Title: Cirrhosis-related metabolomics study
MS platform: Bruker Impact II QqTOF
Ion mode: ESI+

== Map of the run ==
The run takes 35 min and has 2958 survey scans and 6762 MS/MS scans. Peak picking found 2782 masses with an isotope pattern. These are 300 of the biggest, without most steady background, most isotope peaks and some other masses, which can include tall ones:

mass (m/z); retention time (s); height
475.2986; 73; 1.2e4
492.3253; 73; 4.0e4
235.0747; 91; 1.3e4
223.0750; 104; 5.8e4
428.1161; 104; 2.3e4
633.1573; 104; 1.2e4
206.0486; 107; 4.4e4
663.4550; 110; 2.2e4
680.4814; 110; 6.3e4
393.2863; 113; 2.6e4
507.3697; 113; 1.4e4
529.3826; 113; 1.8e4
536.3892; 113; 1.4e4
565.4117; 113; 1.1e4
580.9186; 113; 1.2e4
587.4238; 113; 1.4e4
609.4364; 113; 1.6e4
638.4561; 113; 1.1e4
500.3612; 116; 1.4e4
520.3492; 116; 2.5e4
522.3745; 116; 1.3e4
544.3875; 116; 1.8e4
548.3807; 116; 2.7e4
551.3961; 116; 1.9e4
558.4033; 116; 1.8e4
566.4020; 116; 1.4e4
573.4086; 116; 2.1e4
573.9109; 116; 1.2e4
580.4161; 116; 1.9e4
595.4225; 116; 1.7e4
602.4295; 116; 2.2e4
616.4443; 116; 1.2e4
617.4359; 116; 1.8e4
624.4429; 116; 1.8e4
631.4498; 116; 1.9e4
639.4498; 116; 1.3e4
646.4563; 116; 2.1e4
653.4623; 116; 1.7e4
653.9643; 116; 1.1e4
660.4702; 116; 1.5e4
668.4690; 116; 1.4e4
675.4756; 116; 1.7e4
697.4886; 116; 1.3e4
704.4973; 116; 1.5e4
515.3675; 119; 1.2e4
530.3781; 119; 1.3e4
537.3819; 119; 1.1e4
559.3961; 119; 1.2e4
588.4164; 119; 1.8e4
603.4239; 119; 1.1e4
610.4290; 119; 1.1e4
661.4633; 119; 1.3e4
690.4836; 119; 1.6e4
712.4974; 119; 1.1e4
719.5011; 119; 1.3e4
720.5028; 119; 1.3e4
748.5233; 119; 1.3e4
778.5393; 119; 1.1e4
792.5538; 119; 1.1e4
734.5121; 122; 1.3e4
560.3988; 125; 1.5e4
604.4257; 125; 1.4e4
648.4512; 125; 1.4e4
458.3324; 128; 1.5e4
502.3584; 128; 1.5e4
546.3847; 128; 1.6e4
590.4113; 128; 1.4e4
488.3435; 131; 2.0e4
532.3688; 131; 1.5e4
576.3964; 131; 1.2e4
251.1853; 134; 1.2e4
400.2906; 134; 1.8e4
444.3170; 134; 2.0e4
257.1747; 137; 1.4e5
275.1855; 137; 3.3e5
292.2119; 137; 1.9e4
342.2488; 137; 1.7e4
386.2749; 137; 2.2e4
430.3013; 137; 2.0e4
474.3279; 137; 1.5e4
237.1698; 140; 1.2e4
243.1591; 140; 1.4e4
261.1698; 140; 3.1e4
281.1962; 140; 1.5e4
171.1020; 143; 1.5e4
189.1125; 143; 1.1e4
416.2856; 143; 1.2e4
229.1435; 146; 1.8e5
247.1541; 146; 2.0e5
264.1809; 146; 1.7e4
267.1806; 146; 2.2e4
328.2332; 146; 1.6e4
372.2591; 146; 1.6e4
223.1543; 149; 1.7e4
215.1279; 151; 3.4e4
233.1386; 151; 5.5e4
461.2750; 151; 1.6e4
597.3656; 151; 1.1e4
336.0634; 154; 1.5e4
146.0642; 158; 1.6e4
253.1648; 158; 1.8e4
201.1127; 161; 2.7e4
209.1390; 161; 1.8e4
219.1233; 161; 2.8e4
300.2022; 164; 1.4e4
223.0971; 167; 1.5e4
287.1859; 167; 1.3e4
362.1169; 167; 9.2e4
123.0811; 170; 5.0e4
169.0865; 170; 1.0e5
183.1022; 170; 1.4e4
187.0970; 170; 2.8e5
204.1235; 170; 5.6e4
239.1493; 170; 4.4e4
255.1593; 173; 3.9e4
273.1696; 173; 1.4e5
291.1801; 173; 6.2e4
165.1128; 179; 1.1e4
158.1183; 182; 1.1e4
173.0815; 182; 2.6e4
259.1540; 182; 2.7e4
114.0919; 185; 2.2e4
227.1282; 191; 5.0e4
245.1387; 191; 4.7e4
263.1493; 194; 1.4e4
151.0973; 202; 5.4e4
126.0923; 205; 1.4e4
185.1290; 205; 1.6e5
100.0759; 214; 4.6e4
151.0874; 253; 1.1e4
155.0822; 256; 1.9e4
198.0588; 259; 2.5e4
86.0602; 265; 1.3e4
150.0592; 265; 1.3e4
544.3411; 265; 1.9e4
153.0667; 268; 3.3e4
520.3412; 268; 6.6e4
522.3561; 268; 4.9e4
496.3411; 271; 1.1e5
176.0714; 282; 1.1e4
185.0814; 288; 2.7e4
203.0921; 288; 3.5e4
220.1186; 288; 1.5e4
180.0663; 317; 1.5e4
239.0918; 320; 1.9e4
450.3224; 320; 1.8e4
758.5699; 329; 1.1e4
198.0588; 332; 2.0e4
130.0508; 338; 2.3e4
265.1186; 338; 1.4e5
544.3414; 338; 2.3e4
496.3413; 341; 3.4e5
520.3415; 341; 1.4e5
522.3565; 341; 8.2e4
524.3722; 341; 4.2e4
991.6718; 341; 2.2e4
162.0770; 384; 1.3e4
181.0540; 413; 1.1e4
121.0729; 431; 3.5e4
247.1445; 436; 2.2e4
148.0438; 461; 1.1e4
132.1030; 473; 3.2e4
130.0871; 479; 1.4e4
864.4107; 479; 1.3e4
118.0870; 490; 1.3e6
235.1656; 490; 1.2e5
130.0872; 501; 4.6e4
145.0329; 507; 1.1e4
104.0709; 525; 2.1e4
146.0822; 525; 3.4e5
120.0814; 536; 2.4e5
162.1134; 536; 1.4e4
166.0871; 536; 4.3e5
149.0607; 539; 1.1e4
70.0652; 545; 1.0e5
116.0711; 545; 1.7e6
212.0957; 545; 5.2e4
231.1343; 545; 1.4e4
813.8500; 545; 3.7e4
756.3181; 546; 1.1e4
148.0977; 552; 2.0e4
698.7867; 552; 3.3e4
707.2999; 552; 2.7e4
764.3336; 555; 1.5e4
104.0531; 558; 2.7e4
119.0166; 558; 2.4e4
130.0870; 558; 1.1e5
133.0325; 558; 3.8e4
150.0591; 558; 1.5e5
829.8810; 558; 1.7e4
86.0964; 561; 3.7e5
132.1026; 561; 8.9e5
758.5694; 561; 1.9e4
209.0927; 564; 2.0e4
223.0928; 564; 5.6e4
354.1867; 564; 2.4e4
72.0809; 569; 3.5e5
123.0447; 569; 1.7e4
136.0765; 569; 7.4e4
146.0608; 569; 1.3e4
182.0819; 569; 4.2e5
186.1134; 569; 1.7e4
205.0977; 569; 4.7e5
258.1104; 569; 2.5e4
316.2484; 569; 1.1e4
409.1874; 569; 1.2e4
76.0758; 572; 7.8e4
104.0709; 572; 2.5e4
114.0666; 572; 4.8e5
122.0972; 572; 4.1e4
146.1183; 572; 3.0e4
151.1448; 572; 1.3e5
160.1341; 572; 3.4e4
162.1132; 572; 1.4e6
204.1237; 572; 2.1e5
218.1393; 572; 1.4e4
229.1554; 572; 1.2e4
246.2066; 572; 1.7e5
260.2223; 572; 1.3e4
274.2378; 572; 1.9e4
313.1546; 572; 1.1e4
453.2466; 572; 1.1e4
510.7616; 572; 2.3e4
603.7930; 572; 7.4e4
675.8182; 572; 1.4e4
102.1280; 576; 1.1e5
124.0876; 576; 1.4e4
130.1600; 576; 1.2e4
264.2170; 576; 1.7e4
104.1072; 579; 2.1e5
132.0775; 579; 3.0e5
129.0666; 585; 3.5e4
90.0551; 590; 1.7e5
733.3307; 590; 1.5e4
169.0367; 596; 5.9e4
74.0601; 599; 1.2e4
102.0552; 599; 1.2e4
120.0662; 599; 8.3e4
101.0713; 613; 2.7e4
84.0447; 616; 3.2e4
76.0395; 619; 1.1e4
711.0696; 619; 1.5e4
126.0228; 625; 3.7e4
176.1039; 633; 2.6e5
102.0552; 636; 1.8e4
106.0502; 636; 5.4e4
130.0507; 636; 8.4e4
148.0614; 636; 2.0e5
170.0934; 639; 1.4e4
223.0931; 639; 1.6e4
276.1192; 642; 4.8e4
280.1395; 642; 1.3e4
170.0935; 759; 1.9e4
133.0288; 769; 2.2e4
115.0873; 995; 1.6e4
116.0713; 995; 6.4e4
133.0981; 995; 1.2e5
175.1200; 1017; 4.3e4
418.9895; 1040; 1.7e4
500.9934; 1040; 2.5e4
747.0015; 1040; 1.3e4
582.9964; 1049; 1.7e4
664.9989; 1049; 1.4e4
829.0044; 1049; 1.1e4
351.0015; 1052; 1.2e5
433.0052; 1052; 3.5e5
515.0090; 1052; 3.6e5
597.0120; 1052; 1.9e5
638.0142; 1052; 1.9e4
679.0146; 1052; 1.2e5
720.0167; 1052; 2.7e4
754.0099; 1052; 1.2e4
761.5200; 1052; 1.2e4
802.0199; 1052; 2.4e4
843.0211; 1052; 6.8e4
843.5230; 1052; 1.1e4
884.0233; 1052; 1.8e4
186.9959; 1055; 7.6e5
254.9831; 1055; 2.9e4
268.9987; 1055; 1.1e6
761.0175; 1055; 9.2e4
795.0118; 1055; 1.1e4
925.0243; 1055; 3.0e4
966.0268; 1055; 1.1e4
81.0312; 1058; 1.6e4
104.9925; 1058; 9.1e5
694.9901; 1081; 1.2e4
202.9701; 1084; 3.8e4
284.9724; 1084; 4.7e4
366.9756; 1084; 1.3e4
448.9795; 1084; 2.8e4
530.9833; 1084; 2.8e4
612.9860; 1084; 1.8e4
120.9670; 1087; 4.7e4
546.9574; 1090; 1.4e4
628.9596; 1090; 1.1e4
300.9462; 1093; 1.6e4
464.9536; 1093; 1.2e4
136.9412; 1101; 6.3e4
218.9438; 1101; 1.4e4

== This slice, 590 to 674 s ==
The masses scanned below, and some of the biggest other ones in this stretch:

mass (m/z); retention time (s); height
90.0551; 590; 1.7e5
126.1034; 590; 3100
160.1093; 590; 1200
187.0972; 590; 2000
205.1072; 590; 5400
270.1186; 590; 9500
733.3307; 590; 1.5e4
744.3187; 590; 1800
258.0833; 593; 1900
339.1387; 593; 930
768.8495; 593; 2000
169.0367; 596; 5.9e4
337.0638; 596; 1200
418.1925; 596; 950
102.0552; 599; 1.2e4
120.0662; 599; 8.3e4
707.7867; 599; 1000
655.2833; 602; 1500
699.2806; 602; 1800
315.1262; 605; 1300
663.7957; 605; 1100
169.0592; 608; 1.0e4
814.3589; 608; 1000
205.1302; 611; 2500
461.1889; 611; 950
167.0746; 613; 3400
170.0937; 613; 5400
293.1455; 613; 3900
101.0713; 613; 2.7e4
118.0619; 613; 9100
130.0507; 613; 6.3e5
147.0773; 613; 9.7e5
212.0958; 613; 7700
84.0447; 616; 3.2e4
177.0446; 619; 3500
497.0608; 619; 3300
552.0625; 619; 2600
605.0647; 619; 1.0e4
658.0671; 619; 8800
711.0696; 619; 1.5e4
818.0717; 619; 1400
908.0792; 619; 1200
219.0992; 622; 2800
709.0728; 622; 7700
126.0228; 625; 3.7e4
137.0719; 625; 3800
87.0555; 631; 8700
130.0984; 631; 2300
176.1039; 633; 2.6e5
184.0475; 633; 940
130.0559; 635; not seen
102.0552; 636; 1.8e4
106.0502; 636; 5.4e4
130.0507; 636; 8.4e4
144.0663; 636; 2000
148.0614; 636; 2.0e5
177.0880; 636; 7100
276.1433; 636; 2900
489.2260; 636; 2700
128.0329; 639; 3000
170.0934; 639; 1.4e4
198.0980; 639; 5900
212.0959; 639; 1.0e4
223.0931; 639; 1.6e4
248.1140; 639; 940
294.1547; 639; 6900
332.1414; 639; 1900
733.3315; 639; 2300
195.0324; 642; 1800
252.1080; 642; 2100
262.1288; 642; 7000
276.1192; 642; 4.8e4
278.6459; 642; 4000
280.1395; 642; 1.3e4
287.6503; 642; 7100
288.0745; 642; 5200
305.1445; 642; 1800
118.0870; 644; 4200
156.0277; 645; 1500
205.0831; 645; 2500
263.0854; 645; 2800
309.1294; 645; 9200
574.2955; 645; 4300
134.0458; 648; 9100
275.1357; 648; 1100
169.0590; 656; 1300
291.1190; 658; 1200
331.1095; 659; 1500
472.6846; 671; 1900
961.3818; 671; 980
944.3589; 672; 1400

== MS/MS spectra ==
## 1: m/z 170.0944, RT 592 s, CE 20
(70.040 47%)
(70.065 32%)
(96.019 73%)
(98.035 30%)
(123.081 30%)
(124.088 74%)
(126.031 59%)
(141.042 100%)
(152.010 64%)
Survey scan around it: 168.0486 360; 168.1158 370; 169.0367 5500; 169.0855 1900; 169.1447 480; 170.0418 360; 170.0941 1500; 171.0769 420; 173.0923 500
Ion formula C7H12N3O2+; adduct and structure open. Likely class: Carboxylic acids and derivatives. A better scan would help confirm this.
Peaks: 70.065 = C4H8N+ | 96.019 = C3H2N3O+ (C4H10O lost) | 98.035 = C3H4N3O+ (C4H8O lost) | 124.088 = C6H10N3+ (CH2O2 lost) | 126.031 = C4H4N3O2+ (C3H8 lost)

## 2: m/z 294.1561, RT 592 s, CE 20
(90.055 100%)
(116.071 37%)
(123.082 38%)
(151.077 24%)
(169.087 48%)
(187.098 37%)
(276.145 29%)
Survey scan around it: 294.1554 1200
Best ion formula, uncertain: C12H24NO7+.
Peaks: 90.055 = C3H8NO2+ | 116.071 = C5H10NO2+ | 123.082 = C8H11O+ | 151.077 = C9H11O2+ | 169.087 = C9H13O3+ | 187.098 = C9H15O4+ | 276.145 = C12H22NO6+ (H2O lost)

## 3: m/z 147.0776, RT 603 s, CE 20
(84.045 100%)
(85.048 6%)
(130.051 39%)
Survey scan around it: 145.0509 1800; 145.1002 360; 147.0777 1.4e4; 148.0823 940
C5H10N2O3, seen as [M+H]+; assigned to Glutamine, NC(=O)CCC(N)C(=O)O.
Peaks: 84.045 = C4H6NO+ (CH5NO2 lost) | 130.051 = C5H8NO3+ (NH3 lost)
Chance of each structure for C5H10N2O3 [M+H]+: Glutamine, NC(=O)CCC(N)C(=O)O, p=0.91 | other, p=0.09

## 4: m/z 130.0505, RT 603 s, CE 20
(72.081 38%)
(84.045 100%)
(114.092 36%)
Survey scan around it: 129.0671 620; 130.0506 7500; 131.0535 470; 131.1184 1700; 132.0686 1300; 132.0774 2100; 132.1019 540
Appears at about the same time as scan 3, and together they fit one molecule, C5H10N2O3, as [M+H]+ there and [M+H-NH3]+ here. So this ion is probably C5H8NO3+.
Peaks: 84.045 = C4H6NO+ (CH2O2 lost)

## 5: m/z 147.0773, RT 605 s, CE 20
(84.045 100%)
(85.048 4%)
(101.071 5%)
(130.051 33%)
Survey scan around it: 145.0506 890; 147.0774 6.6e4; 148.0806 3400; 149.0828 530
Putatively Glutamine (C5H10N2O3, [M+H]+): N=C(O)CCC(N)C(=O)O.
Peaks: 84.045 = C4H6NO+ (CH5NO2 lost) | 101.071 = C4H9N2O+ (CH2O2 lost) | 130.051 = C5H8NO3+ (NH3 lost)

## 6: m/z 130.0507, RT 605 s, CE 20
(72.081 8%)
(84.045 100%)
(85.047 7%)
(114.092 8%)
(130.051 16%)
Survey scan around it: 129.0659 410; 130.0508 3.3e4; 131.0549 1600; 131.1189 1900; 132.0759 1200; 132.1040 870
Comes out with scan 3, and the two masses fit one molecule, C5H10N2O3, as [M+H]+ there and [M+H-NH3]+ here. So this ion is probably C5H8NO3+.
Peaks: 84.045 = C4H6NO+ (CH2O2 lost) | 130.051 = C5H8NO3+ precursor
Chance of each structure for C5H7NO3 [M+H]+: Pyroglutamic acid, O=C1CCC(C(=O)O)N1, p=0.05 | 4-Oxoproline, O=C1CNC(C(=O)O)C1, p=0.05 | other, p=0.90

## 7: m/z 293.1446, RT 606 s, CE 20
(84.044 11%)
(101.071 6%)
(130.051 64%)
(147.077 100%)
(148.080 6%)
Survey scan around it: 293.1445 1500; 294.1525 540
Appears at about the same time as scan 3, and the two masses fit one molecule, C5H10N2O3, as [M+H]+ there and [2M+H]+ here. The ion is then C10H21N4O6+.
Peaks: 84.044 = C4H6NO+ | 101.071 = C4H9N2O+ | 130.051 = C5H8NO3+ | 147.077 = C5H11N2O3+

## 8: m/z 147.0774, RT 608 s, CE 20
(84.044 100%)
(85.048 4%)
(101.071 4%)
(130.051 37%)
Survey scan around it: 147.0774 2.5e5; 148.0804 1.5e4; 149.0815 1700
Putatively Glutamine (C5H10N2O3, [M+H]+): N=C(O)CCC(N)C(=O)O.
Peaks: 84.044 = C4H6NO+ (CH5NO2 lost) | 101.071 = C4H9N2O+ (CH2O2 lost) | 130.051 = C5H8NO3+ (NH3 lost)

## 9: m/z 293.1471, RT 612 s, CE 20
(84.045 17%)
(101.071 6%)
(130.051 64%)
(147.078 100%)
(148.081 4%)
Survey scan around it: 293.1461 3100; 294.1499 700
Elutes with scan 3, and together they fit one molecule, C5H10N2O3, as [M+H]+ there and [2M+H]+ here. So this ion is probably C10H21N4O6+.
Peaks: 84.045 = C4H6NO+ | 101.071 = C4H9N2O+ | 130.051 = C5H8NO3+ | 147.078 = C5H11N2O3+

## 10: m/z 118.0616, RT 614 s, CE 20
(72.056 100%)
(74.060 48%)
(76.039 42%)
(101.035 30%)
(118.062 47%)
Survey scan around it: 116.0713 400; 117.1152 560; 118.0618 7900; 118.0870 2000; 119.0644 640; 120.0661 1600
C3H8N3O2+; most likely C3H7N3O2 as [M+H]+. No structure assigned.
Peaks: 76.039 = C2H6NO2+ (CH2N2 lost) | 101.035 = C3H5N2O2+ (NH3 lost) | 118.062 = C3H8N3O2+ precursor

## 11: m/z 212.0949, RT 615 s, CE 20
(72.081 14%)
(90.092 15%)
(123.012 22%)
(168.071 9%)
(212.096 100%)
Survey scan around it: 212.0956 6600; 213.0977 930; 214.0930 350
Ion formula C7H18NO4S+; adduct and structure open.
Peaks: 72.081 = C4H10N+ | 90.092 = C4H12NO+ | 123.012 = C3H7O3S+ (C4H11NO lost) | 168.071 = C5H14NO3S+ (C2H4O lost) | 212.096 = C7H18NO4S+ precursor

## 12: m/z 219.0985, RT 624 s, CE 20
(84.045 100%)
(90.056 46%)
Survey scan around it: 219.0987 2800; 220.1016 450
Tentatively CC(NC(=O)CCC(N)C(=O)O)C(=O)O (C8H14N2O5, [M+H]+). A better scan would help confirm this.
Peaks: 84.045 = C4H6NO+ | 90.056 = C3H8NO2+
Chance of each structure for C8H14N2O5 [M+H]+: CC(NC(=O)CCC(N)C(=O)O)C(=O)O, p=0.62 | other, p=0.38

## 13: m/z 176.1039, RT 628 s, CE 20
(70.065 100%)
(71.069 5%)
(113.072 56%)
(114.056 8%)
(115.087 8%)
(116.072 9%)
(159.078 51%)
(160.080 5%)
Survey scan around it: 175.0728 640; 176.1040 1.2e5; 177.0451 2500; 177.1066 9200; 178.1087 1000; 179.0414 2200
C6H13N3O3, seen as [M+H]+. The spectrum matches Citrulline, NC(=O)NCCCC(N)C(=O)O (MSI level 2).
Peaks: 70.065 = C4H8N+ | 113.072 = C5H9N2O+ (CH5NO2 lost) | 114.056 = C5H8NO2+ (CH6N2O lost) | 115.087 = C5H11N2O+ (CH3NO2 lost) | 116.072 = C5H10NO2+ (CH4N2O lost) | 159.078 = C6H11N2O3+ (NH3 lost)

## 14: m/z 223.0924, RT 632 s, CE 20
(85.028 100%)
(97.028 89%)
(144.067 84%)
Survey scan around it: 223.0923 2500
C7H15N2O6+; most likely C7H14N2O6 as [M+H]+. No structure assigned. Likely class: Organooxygen compounds.
Peaks: 85.028 = C4H5O2+ | 97.028 = C5H5O2+ | 144.067 = C6H10NO3+ (CH5NO3 lost)
Chance of each structure for C7H14N2O6 [M+H]+: NC(=O)NC1OC(CO)C(O)C(O)C1O, p=0.38 | other, p=0.62

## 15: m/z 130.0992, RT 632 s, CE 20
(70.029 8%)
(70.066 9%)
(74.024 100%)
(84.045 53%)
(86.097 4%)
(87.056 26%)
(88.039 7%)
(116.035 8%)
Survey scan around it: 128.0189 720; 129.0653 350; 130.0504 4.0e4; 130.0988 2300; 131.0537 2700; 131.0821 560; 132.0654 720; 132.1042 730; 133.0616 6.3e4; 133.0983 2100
Fragments with one fitting formula: 87.056 C3H7N2O+, 70.066 C4H8N+, 70.029 C3H4NO+. The spectrum may be mixed.

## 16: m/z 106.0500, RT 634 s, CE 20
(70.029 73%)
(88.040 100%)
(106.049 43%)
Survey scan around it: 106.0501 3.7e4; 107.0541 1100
Likely SERINE, NC(CO)C(=O)O (C3H7NO3, [M+H]+). Likely class: Carboxylic acids and derivatives.
Peaks: 70.029 = C3H4NO+ (2 H2O lost) | 88.040 = C3H6NO2+ (H2O lost) | 106.049 = C3H8NO3+ precursor
Chance of each structure for C3H7NO3 [M+H]+: SERINE, NC(CO)C(=O)O, p=0.75 | other, p=0.25

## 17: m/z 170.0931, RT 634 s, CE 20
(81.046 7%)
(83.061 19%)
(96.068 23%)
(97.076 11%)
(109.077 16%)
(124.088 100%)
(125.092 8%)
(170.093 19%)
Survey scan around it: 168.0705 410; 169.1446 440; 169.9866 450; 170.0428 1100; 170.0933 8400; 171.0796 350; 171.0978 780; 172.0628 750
Level 2: 1-Methyl-L-histidine | C7H11N3O2 | [M+H]+ | Cn1cnc(CC(N)C(=O)O)c1 Alternative with the same formula: alpha-Methylhistidine (CC(N)(Cc1c[nH]cn1)C(=O)O).
Peaks: 81.046 = C4H5N2+ (C3H7NO2 lost) | 83.061 = C4H7N2+ (C3H5NO2 lost) | 97.076 = C5H9N2+ (C2H3NO2 lost) | 109.077 = C6H9N2+ (CH3NO2 lost) | 124.088 = C6H10N3+ (CH2O2 lost) | 170.093 = C7H12N3O2+ precursor

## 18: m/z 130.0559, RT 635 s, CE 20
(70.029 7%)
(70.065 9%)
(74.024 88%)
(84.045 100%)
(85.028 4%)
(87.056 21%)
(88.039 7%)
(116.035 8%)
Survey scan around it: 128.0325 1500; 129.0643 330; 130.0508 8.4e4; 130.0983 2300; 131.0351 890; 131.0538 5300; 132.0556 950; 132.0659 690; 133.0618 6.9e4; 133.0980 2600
Fragments with one fitting formula: 70.065 C4H8N+.

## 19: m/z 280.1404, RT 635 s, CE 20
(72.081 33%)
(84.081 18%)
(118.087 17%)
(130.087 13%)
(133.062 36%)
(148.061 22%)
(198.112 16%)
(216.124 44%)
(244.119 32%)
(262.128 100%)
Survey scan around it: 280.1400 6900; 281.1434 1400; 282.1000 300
C11H22NO7+; most likely C11H21NO7 as [M+H]+. No structure assigned.
Peaks: 72.081 = C4H10N+ | 84.081 = C5H10N+ | 118.087 = C5H12NO2+ | 130.087 = C6H12NO2+ | 148.061 = C5H10NO4+ | 198.112 = C10H16NO3+ | 216.124 = C10H18NO4+ (CH2O2 + H2O lost) | 244.119 = C11H18NO5+ (2 H2O lost) | 262.128 = C11H20NO6+ (H2O lost)
Chance of each structure for C11H21NO7 [M+H]+: N-(1-Deoxy-1-fructosyl)valine, CC(C)C(NCC1(O)OC(CO)C(O)C1O)C(=O)O, p=0.15 | N-(1-deoxy-fructopyranos-1-yl)-valine betaine, CC(C)C(NCC1(O)OCC(O)C(O)C1O)C(=O)O, p=0.14 | other, p=0.71

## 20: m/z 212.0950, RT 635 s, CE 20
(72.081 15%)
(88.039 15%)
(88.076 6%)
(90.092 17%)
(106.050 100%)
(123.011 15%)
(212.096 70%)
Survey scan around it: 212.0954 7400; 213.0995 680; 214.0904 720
Tentatively C[N+](C)(CCO)CCCS(=O)(=O)[O-] (C7H17NO4S, [M+H]+).
Peaks: 72.081 = C4H10N+ | 88.039 = C3H6NO2+ | 88.076 = C4H10NO+ | 90.092 = C4H12NO+ | 106.050 = C3H8NO3+ | 123.011 = C3H7O3S+ (C4H11NO lost) | 212.096 = C7H18NO4S+ precursor
Chance of each structure for C7H17NO4S [M+H]+: C[N+](C)(CCO)CCCS(=O)(=O)[O-], p=0.65 | other, p=0.35

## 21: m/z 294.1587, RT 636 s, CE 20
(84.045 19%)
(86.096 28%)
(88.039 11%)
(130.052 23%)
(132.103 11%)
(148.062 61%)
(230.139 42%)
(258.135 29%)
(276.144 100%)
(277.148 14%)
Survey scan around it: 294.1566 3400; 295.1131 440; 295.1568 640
Best ion formula, uncertain: C12H24NO7+.
Peaks: 84.045 = C4H6NO+ | 86.096 = C5H12N+ | 88.039 = C3H6NO2+ | 130.052 = C5H8NO3+ | 132.103 = C6H14NO2+ | 148.062 = C5H10NO4+ | 230.139 = C11H20NO4+ (CH2O2 + H2O lost) | 258.135 = C12H20NO5+ (2 H2O lost) | 276.144 = C12H22NO6+ (H2O lost)

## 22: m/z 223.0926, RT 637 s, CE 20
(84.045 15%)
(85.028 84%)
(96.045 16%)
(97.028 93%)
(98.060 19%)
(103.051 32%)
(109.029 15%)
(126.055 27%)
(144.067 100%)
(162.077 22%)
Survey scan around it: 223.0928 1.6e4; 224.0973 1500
C7H15N2O6+; most likely C7H14N2O6 as [M+H]+. No structure assigned.
Peaks: 84.045 = C4H6NO+ | 85.028 = C4H5O2+ | 96.045 = C5H6NO+ | 97.028 = C5H5O2+ | 98.060 = C5H8NO+ | 103.051 = C3H7N2O2+ | 109.029 = C6H5O2+ | 126.055 = C6H8NO2+ | 144.067 = C6H10NO3+ (CH5NO3 lost) | 162.077 = C6H12NO4+ (CH3NO2 lost)
Chance of each structure for C7H14N2O6 [M+H]+: NC(=O)NC1OC(CO)C(O)C(O)C1O, p=0.38 | other, p=0.62

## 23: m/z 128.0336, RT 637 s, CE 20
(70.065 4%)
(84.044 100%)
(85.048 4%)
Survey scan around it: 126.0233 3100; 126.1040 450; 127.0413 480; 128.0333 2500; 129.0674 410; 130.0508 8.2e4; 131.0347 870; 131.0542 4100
Appears at about the same time as scan 16, and the two masses fit one molecule, C3H7NO3, as [M+H]+ there and [M+Na]+ here. The ion is then C3H7NNaO3+.

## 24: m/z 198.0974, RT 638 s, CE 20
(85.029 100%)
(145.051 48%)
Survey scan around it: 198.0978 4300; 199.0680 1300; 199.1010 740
Best ion formula, uncertain: C6H16NO6+. This ion alone may not settle the call.
Peaks: 85.029 = C4H5O2+ | 145.051 = C6H9O4+ (2 H2O + NH3 lost)

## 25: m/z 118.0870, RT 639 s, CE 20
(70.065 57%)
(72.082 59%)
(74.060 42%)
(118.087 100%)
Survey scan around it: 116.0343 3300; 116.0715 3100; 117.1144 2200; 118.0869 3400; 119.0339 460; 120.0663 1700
Ion formula C5H12NO2+; adduct and structure open.
Peaks: 70.065 = C4H8N+ (CH4O2 lost) | 72.082 = C4H10N+ (CH2O2 lost) | 74.060 = C3H8NO+ (C2H4O lost) | 118.087 = C5H12NO2+ precursor

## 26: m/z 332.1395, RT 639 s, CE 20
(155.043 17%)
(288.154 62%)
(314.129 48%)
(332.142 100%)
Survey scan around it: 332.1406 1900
C17H19FN3O3+; most likely C17H18FN3O3 as [M+H]+. No structure assigned.
Peaks: 288.154 = C16H19FN3O+ (CO2 lost) | 314.129 = C17H17FN3O2+ (H2O lost) | 332.142 = C17H19FN3O3+ precursor

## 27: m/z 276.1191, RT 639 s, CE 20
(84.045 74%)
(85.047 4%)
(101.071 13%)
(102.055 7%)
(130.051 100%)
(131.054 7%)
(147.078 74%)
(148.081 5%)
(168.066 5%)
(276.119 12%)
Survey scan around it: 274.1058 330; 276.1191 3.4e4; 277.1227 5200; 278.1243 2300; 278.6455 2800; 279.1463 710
Putatively gamma-Glutamylglutamine (C10H17N3O6, [M+H]+): NC(=O)CCC(NC(=O)CCC(N)C(=O)O)C(=O)O Ambiguous: Glu-Gln (NC(=O)CCC(NC(=O)C(N)CCC(=O)O)C(=O)O) fits too.
Peaks: 84.045 = C4H6NO+ | 101.071 = C4H9N2O+ | 102.055 = C4H8NO2+ | 130.051 = C5H8NO3+ | 147.078 = C5H11N2O3+ | 168.066 = C8H10NO3+ | 276.119 = C10H18N3O6+ precursor

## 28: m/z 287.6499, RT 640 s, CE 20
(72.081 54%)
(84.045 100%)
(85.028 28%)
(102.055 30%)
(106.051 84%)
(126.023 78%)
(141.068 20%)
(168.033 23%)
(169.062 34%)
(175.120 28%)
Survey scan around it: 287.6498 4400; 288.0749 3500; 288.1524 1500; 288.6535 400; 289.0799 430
Fragments with one fitting formula: 72.081 C4H10N+. The spectrum may be mixed.

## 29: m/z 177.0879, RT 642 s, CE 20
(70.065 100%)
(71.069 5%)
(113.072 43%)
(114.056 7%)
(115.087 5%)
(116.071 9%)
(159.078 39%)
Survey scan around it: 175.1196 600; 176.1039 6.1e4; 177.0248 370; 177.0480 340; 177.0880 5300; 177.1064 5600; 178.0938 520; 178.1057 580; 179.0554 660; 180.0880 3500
Tentatively 2-amino-5-(carboxyamino)pentanoic acid, NC(CCCNC(=O)O)C(=O)O (C6H12N2O4, [M+H]+). The spectrum may be mixed.
Peaks: 70.065 = C4H8N+ | 113.072 = C5H9N2O+ (CH2O2 + H2O lost) | 114.056 = C5H8NO2+ (CH5NO2 lost) | 115.087 = C5H11N2O+ (CH2O3 lost) | 116.071 = C5H10NO2+ (CH3NO2 lost) | 159.078 = C6H11N2O3+ (H2O lost)
Chance of each structure for C6H12N2O4 [M+H]+: 2-amino-5-(carboxyamino)pentanoic acid, NC(CCCNC(=O)O)C(=O)O, p=0.63 | [3-(carboxyamino)-2-methylpropyl]carbamic acid, CC(CNC(=O)O)CNC(=O)O, p=0.03 | other, p=0.34

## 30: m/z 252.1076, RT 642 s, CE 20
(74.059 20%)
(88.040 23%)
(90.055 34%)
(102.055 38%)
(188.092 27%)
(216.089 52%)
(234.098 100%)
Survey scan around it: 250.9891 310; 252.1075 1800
C9H18NO7+; most likely C9H17NO7 as [M+H]+. No structure assigned.
Peaks: 74.059 = C3H8NO+ | 88.040 = C3H6NO2+ | 90.055 = C3H8NO2+ | 102.055 = C4H8NO2+ | 188.092 = C8H14NO4+ (CH2O2 + H2O lost) | 216.089 = C9H14NO5+ (2 H2O lost) | 234.098 = C9H16NO6+ (H2O lost)
Chance of each structure for C9H17NO7 [M+H]+: N-(1-Deoxy-1-fructosyl)alanine, CC(NCC1(O)OC(CO)C(O)C1O)C(=O)O, p=0.21 | N-(1-deoxy-fructopyranos-1-yl)-alanine betaine, CC(NCC1(O)OCC(O)C(O)C1O)C(=O)O, p=0.16 | CC(NC(C=O)C(O)C(O)C(O)CO)C(=O)O, p=0.14 | CC(NCC(=O)C(O)C(O)C(O)CO)C(=O)O, p=0.04 | other, p=0.45

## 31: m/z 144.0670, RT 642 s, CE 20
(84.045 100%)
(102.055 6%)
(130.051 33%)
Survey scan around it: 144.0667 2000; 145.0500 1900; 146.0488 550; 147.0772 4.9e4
Comes out with scan 14, which has this ion among its fragments, so it may be a piece formed before the scan. From this scan alone: Ion formula C6H10NO3+; adduct and structure open.
Peaks: 84.045 = C4H6NO+ (C2H4O2 lost) | 102.055 = C4H8NO2+ (C2H2O lost) | 130.051 = C5H8NO3+ (CH2 lost)
Chance of each structure: Methyl L-pyroglutamate, COC(=O)C1CCC(O)=N1 as [M+H]+, p=0.10 | Glutamic acid gamma methyl ester, COC(=O)CCC(N)C(=O)O as [M+H-H2O]+, p=0.06 | other, p=0.84

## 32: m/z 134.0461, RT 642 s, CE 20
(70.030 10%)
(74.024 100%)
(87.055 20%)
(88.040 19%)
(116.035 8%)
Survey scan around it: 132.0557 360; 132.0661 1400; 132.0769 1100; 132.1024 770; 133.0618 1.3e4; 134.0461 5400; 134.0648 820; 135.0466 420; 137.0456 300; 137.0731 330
C4H7NO4, seen as [M+H]+; assigned to Aspartic acid, NC(CC(=O)O)C(=O)O.
Peaks: 70.030 = C3H4NO+ (CH2O2 + H2O lost) | 74.024 = C2H4NO2+ (C2H4O2 lost) | 88.040 = C3H6NO2+ (CH2O2 lost) | 116.035 = C4H6NO3+ (H2O lost)
Chance of each structure for C4H7NO4 [M+H]+: Aspartic acid, NC(CC(=O)O)C(=O)O, p=0.94 | other, p=0.06

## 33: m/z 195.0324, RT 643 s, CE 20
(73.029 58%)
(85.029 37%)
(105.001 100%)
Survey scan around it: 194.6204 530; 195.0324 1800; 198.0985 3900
C6H11O5S+; most likely C6H10O5S as [M+H]+. No structure assigned.
Peaks: 73.029 = C3H5O2+ | 85.029 = C4H5O2+ | 105.001 = C3H5O2S+ (C3H6O3 lost)
Chance of each structure for C6H10O5S [M+H]+: 3-(2-carboxyethylsulfinyl)propanoic acid, O=C(O)CCS(=O)CCC(=O)O, p=0.41 | other, p=0.59

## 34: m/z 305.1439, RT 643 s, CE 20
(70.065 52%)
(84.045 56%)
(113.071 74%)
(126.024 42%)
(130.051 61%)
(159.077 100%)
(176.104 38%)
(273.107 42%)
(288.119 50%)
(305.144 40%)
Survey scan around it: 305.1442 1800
Likely gamma-glutamylcitrulline, NC(=O)NCCCC(NC(=O)CCC(N)C(=O)O)C(=O)O (C11H20N4O6, [M+H]+). Likely class: Carboxylic acids and derivatives.
Peaks: 70.065 = C4H8N+ | 84.045 = C4H6NO+ | 113.071 = C5H9N2O+ | 130.051 = C5H8NO3+ | 159.077 = C6H11N2O3+ | 176.104 = C6H14N3O3+ | 288.119 = C11H18N3O6+ (NH3 lost) | 305.144 = C11H21N4O6+ precursor
Chance of each structure for C11H20N4O6 [M+H]+: gamma-glutamylcitrulline, NC(=O)NCCCC(NC(=O)CCC(N)C(=O)O)C(=O)O, p=0.75 | other, p=0.25

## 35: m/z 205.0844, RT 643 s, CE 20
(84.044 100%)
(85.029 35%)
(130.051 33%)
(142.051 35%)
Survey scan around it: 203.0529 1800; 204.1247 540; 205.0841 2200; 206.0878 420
C7H13N2O5+; most likely C7H12N2O5 as [M+H]+. No structure assigned. Likely class: Carboxylic acids and derivatives.
Peaks: 84.044 = C4H6NO+ | 85.029 = C4H5O2+ | 130.051 = C5H8NO3+ (C2H5NO2 lost) | 142.051 = C6H8NO3+ (CH5NO2 lost)

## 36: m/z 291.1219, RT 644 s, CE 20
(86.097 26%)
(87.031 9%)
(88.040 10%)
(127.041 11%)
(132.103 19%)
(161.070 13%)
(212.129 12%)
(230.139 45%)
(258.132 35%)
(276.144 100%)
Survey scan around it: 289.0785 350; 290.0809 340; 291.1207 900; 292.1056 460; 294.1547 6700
Fragments with one fitting formula: 88.040 C3H6NO2+, 86.097 C5H12N+. Often a marker: 86.097 (leucine or isoleucine immonium); isomers are possible.

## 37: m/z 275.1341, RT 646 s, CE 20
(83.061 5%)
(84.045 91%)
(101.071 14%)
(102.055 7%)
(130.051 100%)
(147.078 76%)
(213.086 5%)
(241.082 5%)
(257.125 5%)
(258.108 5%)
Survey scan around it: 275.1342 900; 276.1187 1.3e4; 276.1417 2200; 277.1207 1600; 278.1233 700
C10H19N4O5+; most likely C10H18N4O5 as [M+H]+. No structure assigned.
Peaks: 83.061 = C4H7N2+ | 84.045 = C4H6NO+ | 101.071 = C4H9N2O+ | 102.055 = C4H8NO2+ | 130.051 = C5H8NO3+ | 147.078 = C5H11N2O3+ | 213.086 = C9H13N2O4+ (CH6N2O lost) | 257.125 = C10H17N4O4+ (H2O lost) | 258.108 = C10H16N3O5+ (NH3 lost)

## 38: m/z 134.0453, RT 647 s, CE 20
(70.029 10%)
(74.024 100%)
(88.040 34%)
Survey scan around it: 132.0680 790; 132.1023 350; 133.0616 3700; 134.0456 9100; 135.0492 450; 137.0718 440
C4H7NO4, seen as [M+H]+; assigned to Aspartic acid, NC(CC(=O)O)C(=O)O.
Peaks: 70.029 = C3H4NO+ (CH2O2 + H2O lost) | 74.024 = C2H4NO2+ (C2H4O2 lost) | 88.040 = C3H6NO2+ (CH2O2 lost)
Chance of each structure for C4H7NO4 [M+H]+: Aspartic acid, NC(CC(=O)O)C(=O)O, p=0.93 | other, p=0.07

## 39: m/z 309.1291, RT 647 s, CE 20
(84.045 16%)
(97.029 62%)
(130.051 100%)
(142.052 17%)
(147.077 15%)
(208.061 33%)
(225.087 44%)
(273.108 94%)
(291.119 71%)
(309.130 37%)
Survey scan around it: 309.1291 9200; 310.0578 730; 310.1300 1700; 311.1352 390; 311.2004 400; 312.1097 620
C11H21N2O8+; most likely C11H20N2O8 as [M+H]+. No structure assigned.
Peaks: 84.045 = C4H6NO+ | 97.029 = C5H5O2+ | 130.051 = C5H8NO3+ | 142.052 = C6H8NO3+ | 147.077 = C5H11N2O3+ | 208.061 = C10H10NO4+ | 225.087 = C10H13N2O4+ | 273.108 = C11H17N2O6+ (2 H2O lost) | 291.119 = C11H19N2O7+ (H2O lost) | 309.130 = C11H21N2O8+ precursor
Chance of each structure for C11H20N2O8 [M+H]+: NC(=O)CCC(NCC(=O)C(O)C(O)C(O)CO)C(=O)O, p=0.45 | NC(=O)CCC(NC(C=O)C(O)C(O)C(O)CO)C(=O)O (in silico), p=0.03 | other, p=0.52

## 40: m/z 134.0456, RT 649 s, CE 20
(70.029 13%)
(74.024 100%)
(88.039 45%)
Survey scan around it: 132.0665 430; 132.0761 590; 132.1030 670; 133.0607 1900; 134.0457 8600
C4H7NO4, seen as [M+H]+; assigned to Aspartic acid, NC(CC(=O)O)C(=O)O. Likely class: Carboxylic acids and derivatives.
Peaks: 70.029 = C3H4NO+ (CH2O2 + H2O lost) | 74.024 = C2H4NO2+ (C2H4O2 lost) | 88.039 = C3H6NO2+ (CH2O2 lost)
Chance of each structure for C4H7NO4 [M+H]+: Aspartic acid, NC(CC(=O)O)C(=O)O, p=0.93 | other, p=0.07

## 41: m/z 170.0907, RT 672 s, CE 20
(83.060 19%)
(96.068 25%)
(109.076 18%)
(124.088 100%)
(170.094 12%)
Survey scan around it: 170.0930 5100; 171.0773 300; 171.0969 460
Likely 1-Methyl-L-histidine, Cn1cnc(CC(N)C(=O)O)c1 (C7H11N3O2, [M+H]+).
Peaks: 83.060 = C4H7N2+ (C3H5NO2 lost) | 109.076 = C6H9N2+ (CH3NO2 lost) | 124.088 = C6H10N3+ (CH2O2 lost) | 170.094 = C7H12N3O2+ precursor
Chance of each structure for C7H11N3O2 [M+H]+: 1-Methyl-L-histidine, Cn1cnc(CC(N)C(=O)O)c1, p=0.73 | 3-methylhistidine, Cn1cncc1CC(N)C(=O)O, p=0.04 | 2-amino-3-(2-methyl-1H-imidazol-5-yl)propanoic acid, Cc1ncc(CC(N)C(=O)O)[nH]1, p=0.03 | other, p=0.20

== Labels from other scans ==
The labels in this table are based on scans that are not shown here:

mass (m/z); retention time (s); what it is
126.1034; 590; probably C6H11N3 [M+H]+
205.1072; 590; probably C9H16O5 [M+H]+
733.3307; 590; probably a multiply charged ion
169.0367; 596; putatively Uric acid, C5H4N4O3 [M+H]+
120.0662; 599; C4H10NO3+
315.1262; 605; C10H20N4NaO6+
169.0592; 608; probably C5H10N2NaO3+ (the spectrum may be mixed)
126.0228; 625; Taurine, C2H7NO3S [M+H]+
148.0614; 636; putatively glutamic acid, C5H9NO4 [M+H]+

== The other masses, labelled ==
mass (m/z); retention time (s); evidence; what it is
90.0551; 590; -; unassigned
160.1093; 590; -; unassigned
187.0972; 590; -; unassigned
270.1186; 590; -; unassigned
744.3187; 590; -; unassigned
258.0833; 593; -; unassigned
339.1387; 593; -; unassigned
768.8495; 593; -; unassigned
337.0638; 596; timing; probably [2M+H]+ of the molecule that gives 169.0367 (putatively Uric acid)
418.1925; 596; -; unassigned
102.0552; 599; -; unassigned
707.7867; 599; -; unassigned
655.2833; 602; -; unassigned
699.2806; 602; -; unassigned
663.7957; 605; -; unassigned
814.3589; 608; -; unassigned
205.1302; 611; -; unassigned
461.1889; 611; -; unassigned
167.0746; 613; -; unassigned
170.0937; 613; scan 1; probably C7H12N3O2+
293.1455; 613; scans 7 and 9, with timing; probably [2M+H]+ of the molecule that gives 147.0773 (Glutamine)
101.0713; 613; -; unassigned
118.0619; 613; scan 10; probably C3H7N3O2 [M+H]+
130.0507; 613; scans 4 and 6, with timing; probably [M+H-NH3]+ of the molecule that gives 147.0773 (Glutamine)
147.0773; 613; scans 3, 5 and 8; Glutamine, C5H10N2O3 [M+H]+
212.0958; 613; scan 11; C7H18NO4S+
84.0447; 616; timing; probably an in-source fragment of the molecule that gives 147.0773 (Glutamine)
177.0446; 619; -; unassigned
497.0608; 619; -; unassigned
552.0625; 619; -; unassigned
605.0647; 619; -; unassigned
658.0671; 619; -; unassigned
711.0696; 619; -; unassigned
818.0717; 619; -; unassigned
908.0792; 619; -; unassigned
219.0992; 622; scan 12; tentatively CC(NC(=O)CCC(N)C(=O)O)C(=O)O, C8H14N2O5 [M+H]+
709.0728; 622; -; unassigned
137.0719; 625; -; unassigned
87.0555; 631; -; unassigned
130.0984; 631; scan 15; unassigned
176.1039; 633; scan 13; putatively Citrulline, C6H13N3O3 [M+H]+
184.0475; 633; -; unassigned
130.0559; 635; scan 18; unassigned
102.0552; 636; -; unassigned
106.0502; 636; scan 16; likely SERINE, C3H7NO3 [M+H]+
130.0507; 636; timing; probably [M+H-H2O]+ of the molecule that gives 148.0614 (putatively glutamic acid)
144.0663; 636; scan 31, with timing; C6H10NO3+, probably an in-source fragment of the molecule that gives 223.0931 (C7H14N2O6)
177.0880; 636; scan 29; tentatively 2-amino-5-(carboxyamino)pentanoic acid, C6H12N2O4 [M+H]+ (the spectrum may be mixed)
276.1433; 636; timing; probably an in-source fragment of the molecule that gives 294.1547 (tentatively C12H24NO7+)
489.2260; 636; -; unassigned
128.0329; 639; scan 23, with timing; probably [M+Na]+ of the molecule that gives 106.0502 (likely SERINE)
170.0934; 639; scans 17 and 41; putatively 1-Methyl-L-histidine or an isomer, C7H11N3O2 [M+H]+
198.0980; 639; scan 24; tentatively C6H16NO6+
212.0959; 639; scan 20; tentatively C[N+](C)(CCO)CCCS(=O)(=O)[O-], C7H17NO4S [M+H]+, usually a lab contaminant
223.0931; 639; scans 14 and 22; probably C7H14N2O6 [M+H]+
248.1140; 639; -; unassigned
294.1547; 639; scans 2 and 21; tentatively C12H24NO7+
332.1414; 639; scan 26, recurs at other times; probably C17H18FN3O3 [M+H]+ (perhaps background, or a peak's tail)
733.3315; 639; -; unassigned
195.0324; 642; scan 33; probably C6H10O5S [M+H]+
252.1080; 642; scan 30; probably C9H17NO7 [M+H]+
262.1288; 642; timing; probably [M+H-H2O]+ of the molecule that gives 280.1395 (C11H21NO7)
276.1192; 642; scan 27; putatively gamma-Glutamylglutamine or an isomer, C10H17N3O6 [M+H]+
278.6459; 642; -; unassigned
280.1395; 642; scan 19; probably C11H21NO7 [M+H]+
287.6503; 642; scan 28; unassigned
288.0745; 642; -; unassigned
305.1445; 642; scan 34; likely gamma-glutamylcitrulline, C11H20N4O6 [M+H]+
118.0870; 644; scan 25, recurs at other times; C5H12NO2+ (perhaps background, or a peak's tail)
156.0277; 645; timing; probably [M+Na]+ of the molecule that gives 134.0458 (Aspartic acid)
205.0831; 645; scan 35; probably C7H12N2O5 [M+H]+
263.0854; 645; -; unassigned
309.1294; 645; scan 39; probably C11H20N2O8 [M+H]+
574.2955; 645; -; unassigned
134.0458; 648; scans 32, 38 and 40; Aspartic acid, C4H7NO4 [M+H]+
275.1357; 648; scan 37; probably C10H18N4O5 [M+H]+
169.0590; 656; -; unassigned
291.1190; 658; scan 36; unassigned
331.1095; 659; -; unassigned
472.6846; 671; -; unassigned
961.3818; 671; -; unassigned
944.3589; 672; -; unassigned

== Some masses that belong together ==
- At 596 s, 2 masses probably come from one molecule, putatively Uric acid (C5H4N4O3): 169.0367 [M+H]+ and 337.0638 [2M+H]+.
- At 613 s, 4 masses probably come from one molecule, Glutamine (C5H10N2O3): 147.0773 [M+H]+, 293.1455 [2M+H]+, 130.0507 [M+H-NH3]+ and 84.0447 fragment.
- At 636 s, 2 masses probably come from one molecule, likely SERINE (C3H7NO3): 106.0502 [M+H]+ and 128.0329 [M+Na]+.
- At 636 s, 2 masses probably come from one molecule, putatively glutamic acid (C5H9NO4): 148.0614 [M+H]+ and 130.0507 [M+H-H2O]+.
- At 639 s, 2 masses probably come from one molecule, C7H14N2O6: 223.0931 [M+H]+ and 144.0663 fragment.
- At 642 s, 2 masses probably come from one molecule, C11H21NO7: 280.1395 [M+H]+ and 262.1288 [M+H-H2O]+.
- At 648 s, 2 masses probably come from one molecule, Aspartic acid (C4H7NO4): 134.0458 [M+H]+ and 156.0277 [M+Na]+.